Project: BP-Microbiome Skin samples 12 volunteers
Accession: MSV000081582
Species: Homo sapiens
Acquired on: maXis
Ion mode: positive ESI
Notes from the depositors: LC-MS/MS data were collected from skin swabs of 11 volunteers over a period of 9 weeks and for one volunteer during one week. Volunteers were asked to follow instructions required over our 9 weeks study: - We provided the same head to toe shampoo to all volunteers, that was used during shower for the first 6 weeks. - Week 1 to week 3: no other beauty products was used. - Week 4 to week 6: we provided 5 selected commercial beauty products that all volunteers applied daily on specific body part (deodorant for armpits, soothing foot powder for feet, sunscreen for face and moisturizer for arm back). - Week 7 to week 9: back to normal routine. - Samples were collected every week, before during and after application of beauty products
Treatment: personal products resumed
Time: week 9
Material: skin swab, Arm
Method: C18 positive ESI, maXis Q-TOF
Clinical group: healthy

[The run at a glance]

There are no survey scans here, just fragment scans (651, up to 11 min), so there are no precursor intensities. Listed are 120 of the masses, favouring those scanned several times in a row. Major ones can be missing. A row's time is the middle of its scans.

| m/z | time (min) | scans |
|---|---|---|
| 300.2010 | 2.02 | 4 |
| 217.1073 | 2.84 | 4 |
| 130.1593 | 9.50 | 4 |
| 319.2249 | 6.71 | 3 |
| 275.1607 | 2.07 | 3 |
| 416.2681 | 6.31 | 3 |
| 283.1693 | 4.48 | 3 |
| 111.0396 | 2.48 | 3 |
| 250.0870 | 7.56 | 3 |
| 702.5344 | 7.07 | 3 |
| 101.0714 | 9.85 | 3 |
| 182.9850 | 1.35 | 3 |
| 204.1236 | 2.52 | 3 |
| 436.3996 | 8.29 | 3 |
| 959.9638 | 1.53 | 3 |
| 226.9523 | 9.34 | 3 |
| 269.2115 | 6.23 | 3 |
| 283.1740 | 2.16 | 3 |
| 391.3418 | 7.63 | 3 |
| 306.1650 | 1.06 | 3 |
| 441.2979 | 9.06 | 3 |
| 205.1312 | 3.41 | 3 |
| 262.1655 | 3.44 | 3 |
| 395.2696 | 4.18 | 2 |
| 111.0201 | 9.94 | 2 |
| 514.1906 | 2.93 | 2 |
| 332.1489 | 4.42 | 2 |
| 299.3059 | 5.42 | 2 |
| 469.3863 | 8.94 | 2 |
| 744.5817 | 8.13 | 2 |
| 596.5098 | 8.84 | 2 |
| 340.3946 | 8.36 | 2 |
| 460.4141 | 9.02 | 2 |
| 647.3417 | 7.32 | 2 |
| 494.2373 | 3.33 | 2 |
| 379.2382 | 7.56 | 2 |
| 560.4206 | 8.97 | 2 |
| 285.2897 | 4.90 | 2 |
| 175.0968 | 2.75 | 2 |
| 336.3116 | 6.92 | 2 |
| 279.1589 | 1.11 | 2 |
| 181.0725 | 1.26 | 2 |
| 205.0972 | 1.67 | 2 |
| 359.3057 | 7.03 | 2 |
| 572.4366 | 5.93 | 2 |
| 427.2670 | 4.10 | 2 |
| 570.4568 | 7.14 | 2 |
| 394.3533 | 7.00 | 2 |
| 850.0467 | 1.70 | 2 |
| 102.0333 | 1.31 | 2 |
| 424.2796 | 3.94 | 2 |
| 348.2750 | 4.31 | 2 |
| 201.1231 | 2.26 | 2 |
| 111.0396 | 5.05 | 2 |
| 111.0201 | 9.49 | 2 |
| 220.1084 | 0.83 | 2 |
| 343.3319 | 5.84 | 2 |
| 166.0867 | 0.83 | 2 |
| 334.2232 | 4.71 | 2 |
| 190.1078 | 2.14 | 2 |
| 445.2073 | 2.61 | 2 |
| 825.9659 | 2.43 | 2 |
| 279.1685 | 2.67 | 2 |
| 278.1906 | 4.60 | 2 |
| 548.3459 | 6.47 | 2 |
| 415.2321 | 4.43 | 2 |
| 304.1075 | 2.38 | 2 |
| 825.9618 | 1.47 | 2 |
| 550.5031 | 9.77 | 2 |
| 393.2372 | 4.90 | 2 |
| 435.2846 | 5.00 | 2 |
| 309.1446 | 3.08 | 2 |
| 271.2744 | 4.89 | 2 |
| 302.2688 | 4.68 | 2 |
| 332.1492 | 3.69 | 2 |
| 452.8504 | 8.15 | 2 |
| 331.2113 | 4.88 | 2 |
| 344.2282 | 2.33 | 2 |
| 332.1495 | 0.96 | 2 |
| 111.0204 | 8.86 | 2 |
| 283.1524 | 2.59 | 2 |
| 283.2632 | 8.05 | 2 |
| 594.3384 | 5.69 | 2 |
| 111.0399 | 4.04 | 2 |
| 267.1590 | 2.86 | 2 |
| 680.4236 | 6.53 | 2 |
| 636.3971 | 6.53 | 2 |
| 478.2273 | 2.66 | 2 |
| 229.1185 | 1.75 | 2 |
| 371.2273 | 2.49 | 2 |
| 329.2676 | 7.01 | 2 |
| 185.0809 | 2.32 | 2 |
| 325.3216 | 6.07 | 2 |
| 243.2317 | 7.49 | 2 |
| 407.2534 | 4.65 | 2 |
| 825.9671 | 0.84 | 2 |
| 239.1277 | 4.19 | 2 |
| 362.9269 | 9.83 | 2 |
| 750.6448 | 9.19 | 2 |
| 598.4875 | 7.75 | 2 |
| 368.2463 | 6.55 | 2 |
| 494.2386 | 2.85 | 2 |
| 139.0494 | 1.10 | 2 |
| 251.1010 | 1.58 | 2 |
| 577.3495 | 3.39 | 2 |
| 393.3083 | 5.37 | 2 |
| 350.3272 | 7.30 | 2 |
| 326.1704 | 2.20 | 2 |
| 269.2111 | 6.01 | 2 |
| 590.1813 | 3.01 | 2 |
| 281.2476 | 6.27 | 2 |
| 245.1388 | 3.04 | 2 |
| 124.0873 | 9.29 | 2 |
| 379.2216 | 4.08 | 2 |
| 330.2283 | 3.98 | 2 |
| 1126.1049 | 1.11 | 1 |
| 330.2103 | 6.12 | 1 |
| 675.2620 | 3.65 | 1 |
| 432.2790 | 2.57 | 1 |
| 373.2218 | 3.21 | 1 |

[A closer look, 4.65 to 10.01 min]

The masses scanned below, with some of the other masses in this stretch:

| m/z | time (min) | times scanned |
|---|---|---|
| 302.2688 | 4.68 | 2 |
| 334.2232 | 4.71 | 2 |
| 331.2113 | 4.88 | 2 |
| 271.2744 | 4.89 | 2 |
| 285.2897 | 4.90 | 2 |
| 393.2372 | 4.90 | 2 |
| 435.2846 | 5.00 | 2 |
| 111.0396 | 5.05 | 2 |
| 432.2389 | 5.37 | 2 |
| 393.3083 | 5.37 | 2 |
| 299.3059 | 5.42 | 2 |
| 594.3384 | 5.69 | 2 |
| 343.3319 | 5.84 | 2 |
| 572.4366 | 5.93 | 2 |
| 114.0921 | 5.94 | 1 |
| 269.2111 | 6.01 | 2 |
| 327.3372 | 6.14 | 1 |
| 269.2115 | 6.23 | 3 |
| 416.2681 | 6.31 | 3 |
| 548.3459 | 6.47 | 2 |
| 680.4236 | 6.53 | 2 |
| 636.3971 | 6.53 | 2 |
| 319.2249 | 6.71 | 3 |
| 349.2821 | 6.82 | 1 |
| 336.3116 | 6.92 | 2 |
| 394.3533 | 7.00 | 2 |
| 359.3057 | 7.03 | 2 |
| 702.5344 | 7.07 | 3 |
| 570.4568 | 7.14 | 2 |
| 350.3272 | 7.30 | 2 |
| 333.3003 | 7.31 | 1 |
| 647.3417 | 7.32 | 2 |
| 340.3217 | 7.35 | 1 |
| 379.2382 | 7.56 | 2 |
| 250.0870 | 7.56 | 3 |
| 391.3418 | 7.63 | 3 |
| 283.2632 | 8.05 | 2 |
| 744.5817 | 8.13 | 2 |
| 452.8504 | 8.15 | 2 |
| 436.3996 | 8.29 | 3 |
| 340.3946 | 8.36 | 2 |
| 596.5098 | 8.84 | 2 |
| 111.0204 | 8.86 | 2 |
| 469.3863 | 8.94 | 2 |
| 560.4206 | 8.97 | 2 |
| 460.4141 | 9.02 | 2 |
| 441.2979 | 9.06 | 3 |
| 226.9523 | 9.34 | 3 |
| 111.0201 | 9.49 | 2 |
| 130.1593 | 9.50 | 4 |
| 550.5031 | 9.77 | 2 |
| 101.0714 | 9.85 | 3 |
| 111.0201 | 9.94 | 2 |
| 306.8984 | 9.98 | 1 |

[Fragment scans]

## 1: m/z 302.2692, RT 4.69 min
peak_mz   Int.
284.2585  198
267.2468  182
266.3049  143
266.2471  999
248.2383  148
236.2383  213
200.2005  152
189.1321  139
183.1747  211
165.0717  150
Tentative composition C17H36NO3+. (p = 0.78).
Assigned peaks: 183.1747: C12H23O+; 200.2005: C12H26NO+; 236.2383: C16H30N+; 248.2383: C17H30N+; 266.2471: C17H32NO+; 284.2585: C17H34NO2+

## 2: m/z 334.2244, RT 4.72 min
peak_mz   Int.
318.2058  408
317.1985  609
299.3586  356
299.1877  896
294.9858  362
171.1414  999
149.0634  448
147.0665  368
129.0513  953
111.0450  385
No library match. No formula scored well. Losses from the precursor: NH3 to 317.1985, H2O + NH3 to 299.1877. Small ions: 111.0450 C6H7O2+.

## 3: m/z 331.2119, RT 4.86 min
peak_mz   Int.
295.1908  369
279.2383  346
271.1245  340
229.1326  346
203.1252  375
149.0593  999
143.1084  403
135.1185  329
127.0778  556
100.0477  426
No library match. No formula scored well. Losses from the precursor: 2 H2O to 295.1908.

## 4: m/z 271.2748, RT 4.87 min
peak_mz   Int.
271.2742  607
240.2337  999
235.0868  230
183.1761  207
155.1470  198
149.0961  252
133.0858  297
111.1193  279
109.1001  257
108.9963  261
Tentatively putrescine-C12:0, CCCCCCCCCCCC(=O)NCCCCN or a related isomer (C16H34N2O, [M+H]+).

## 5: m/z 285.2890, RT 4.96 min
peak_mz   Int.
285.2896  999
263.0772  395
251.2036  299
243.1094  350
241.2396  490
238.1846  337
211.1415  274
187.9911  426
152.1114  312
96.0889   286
Tentative composition C17H37N2O+. A better scan would help confirm this. Some main peaks are unassigned, so the spectrum may be mixed.

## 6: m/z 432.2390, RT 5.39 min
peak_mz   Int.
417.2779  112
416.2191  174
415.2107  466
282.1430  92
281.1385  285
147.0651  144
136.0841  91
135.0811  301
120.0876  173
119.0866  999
The ion is C24H34NO6+. A better scan would help confirm this. (p = 0.94).
Assigned peaks: 119.0866: C9H11+; 135.0811: C9H11O+; 147.0651: C6H11O4+; 281.1385: C15H21O5+; 415.2107: C24H31O6+

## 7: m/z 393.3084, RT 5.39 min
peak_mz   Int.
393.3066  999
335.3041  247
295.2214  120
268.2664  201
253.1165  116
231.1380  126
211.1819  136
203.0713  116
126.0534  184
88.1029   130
Tentatively Myristamidopropyl betaine, CCCCCCCCCCCCCC(=O)NCCC[N+](C)(C)CC(=O)[O-] or a related isomer (C21H42N2O3, [M+Na]+).

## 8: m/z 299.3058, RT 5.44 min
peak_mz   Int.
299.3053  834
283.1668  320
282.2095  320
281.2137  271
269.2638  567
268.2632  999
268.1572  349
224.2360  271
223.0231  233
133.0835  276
Tentative composition C18H39N2O+. Some main peaks are unassigned, so the spectrum may be mixed.

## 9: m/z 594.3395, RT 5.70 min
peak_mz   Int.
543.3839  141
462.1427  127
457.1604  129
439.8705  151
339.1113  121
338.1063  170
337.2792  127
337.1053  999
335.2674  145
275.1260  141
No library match. No formula scored well.

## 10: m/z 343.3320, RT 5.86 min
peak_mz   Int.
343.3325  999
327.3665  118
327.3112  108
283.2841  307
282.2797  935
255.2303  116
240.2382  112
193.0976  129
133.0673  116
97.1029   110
Likely formula C20H42N2O2 ([M+H]+, ion C20H43N2O2+). (p = 0.76).
Assigned peaks: 255.2303: C16H31O2+; 282.2797: C18H36NO+; 343.3325: precursor

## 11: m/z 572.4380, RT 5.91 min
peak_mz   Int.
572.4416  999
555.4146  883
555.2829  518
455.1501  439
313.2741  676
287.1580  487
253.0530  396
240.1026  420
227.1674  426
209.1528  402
Tentative composition C28H62NO10+. This spectrum alone may not be enough to confirm it. Some main peaks are unassigned, so the spectrum may be mixed.

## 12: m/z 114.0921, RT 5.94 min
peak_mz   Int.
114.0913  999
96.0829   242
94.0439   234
The ion is C6H12NO+. A better scan would help confirm this.

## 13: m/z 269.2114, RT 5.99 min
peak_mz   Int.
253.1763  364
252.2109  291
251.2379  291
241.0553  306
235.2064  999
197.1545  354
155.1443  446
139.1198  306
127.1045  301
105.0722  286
The ion is C16H29O3+. Some main peaks are unassigned, so the spectrum may be mixed.

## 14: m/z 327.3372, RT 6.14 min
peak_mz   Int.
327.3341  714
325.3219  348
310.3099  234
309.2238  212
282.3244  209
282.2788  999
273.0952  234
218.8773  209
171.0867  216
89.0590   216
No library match. Formula candidates: C20H43N2O+ 0.45. Losses from the precursor: NH3 to 310.3099, C2H7N to 282.2788. Small ions: 89.0590 C4H9O2+. Commonly read as 89.0590 (polyethylene glycol unit), though other structures fit.

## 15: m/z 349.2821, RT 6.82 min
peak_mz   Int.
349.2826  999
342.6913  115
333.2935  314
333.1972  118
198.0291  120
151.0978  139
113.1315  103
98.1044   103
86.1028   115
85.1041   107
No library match. No formula scored well. Small ions: 113.1315 C8H17+.

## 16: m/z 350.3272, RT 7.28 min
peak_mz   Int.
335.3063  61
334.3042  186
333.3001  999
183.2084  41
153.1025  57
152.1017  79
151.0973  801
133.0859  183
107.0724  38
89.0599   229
Likely formula C19H40O4 ([M+NH4]+, ion C19H44NO4+). (p = 0.93). Class: Organooxygen compounds.
Assigned peaks: 151.0973: C6H15O4+; 333.3001: C19H41O4+
Possible structures for C19H40O4 [M+NH4]+ (probability): 2-[2-(2-tridecoxyethoxy)ethoxy]ethanol, CCCCCCCCCCCCCOCCOCCOCCO (0.50); other (0.50)

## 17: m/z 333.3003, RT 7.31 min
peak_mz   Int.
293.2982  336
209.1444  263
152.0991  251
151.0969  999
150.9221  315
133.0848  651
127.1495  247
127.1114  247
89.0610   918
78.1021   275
Elutes with scan 16, and together they fit one molecule, C19H40O4, as [M+NH4]+ there and [M+H]+ here. So this ion is probably C19H41O4+.

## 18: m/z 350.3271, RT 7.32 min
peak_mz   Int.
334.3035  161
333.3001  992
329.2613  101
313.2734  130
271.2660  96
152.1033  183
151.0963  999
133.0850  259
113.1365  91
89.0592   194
Tentatively 2-[2-(2-tridecoxyethoxy)ethoxy]ethanol, CCCCCCCCCCCCCOCCOCCOCCO or a related isomer (C19H40O4, [M+NH4]+). A better scan would help confirm this. (p = 0.64).
Assigned peaks: 151.0963: C6H15O4+; 333.3001: C19H41O4+

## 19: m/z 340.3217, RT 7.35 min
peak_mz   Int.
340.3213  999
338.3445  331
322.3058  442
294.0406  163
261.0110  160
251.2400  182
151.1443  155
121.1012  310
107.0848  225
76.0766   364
Tentative composition C21H42NO2+. Some main peaks are unassigned, so the spectrum may be mixed.

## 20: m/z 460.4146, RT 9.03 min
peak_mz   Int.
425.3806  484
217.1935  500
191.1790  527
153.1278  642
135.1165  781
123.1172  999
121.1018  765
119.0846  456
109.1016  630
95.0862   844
The ion is C30H54NO2+. (p = 1.00).
Assigned peaks: 95.0862: C7H11+; 109.1016: C8H13+; 119.0846: C9H11+; 121.1018: C9H13+; 123.1172: C9H15+; 135.1165: C10H15+; 153.1278: C10H17O+; 191.1790: C14H23+; 217.1935: C16H25+; 425.3806: C30H49O+

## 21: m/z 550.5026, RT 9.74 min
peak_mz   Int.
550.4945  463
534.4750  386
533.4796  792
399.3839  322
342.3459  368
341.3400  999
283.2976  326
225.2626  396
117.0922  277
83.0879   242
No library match. No formula scored well. Small ions: 117.0922 C6H13O2+.

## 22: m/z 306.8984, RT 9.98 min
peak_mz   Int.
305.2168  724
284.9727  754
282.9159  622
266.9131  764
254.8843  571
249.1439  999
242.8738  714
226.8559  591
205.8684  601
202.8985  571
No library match. No formula scored well.

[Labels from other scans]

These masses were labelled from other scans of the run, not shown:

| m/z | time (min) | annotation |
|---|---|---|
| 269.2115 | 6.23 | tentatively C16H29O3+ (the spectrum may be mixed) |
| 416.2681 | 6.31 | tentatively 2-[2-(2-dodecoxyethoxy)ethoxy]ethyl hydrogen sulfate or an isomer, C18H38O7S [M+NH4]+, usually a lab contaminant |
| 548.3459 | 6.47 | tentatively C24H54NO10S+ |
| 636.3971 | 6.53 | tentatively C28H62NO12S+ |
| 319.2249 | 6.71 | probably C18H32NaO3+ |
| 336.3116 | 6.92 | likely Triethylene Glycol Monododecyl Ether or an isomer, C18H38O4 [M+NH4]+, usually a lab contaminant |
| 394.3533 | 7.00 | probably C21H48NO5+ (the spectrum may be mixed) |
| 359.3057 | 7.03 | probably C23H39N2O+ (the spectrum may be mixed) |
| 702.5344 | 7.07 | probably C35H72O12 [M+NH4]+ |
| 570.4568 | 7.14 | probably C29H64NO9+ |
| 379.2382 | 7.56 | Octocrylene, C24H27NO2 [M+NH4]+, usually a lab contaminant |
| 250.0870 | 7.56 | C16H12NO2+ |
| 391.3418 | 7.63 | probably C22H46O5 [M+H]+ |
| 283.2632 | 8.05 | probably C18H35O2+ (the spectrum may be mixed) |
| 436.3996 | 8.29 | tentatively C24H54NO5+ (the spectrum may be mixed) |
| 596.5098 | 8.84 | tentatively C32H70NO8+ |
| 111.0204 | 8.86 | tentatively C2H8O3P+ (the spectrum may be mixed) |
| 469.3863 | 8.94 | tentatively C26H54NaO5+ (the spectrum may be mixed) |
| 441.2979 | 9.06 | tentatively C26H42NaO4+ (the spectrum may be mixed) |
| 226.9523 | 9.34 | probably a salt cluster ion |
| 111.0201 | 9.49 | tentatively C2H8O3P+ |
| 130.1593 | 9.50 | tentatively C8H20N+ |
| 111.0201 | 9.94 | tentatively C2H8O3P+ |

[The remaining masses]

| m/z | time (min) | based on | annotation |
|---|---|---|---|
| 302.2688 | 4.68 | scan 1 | tentatively C17H36NO3+ |
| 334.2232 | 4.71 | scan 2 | not assigned |
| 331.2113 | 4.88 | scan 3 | not assigned |
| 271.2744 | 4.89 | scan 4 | tentatively putrescine-C12:0 or an isomer, C16H34N2O [M+H]+ |
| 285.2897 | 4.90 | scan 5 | tentatively C17H37N2O+ (the spectrum may be mixed) |
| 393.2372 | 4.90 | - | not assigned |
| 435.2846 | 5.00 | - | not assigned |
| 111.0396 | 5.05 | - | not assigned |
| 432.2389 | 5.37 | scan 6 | probably C24H34NO6+ |
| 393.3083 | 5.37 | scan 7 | tentatively Myristamidopropyl betaine or an isomer, C21H42N2O3 [M+Na]+, usually a lab contaminant |
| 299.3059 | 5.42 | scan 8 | tentatively C18H39N2O+ (the spectrum may be mixed) |
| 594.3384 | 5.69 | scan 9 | not assigned |
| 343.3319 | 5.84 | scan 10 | probably C20H42N2O2 [M+H]+ |
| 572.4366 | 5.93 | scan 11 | tentatively C28H62NO10+ (the spectrum may be mixed) |
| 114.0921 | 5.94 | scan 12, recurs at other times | probably C6H12NO+ (perhaps background, or a peak's tail) |
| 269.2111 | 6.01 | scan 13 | probably C16H29O3+ (the spectrum may be mixed) |
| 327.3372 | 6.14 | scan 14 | not assigned |
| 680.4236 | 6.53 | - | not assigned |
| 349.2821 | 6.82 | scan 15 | not assigned |
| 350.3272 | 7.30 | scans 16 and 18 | tentatively 2-[2-(2-tridecoxyethoxy)ethoxy]ethanol or an isomer, C19H40O4 [M+NH4]+, usually a lab contaminant |
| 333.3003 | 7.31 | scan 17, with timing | probably [M+H]+ of the molecule that gives 350.3272 (tentatively 2-[2-(2-tridecoxyethoxy)ethoxy]ethanol or an isomer), usually a lab contaminant |
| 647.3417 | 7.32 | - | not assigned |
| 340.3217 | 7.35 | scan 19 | tentatively C21H42NO2+ (the spectrum may be mixed) |
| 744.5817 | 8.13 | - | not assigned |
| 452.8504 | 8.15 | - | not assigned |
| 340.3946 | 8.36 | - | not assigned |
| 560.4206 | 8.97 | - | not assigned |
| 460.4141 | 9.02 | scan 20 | C30H54NO2+ |
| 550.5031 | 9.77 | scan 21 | not assigned |
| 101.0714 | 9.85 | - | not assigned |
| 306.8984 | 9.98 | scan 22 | not assigned |

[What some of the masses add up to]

- At 7.30 min, 2 masses probably come from one molecule, tentatively 2-[2-(2-tridecoxyethoxy)ethoxy]ethanol or an isomer (C19H40O4), usually a lab contaminant: 350.3272 [M+NH4]+ and 333.3003 [M+H]+.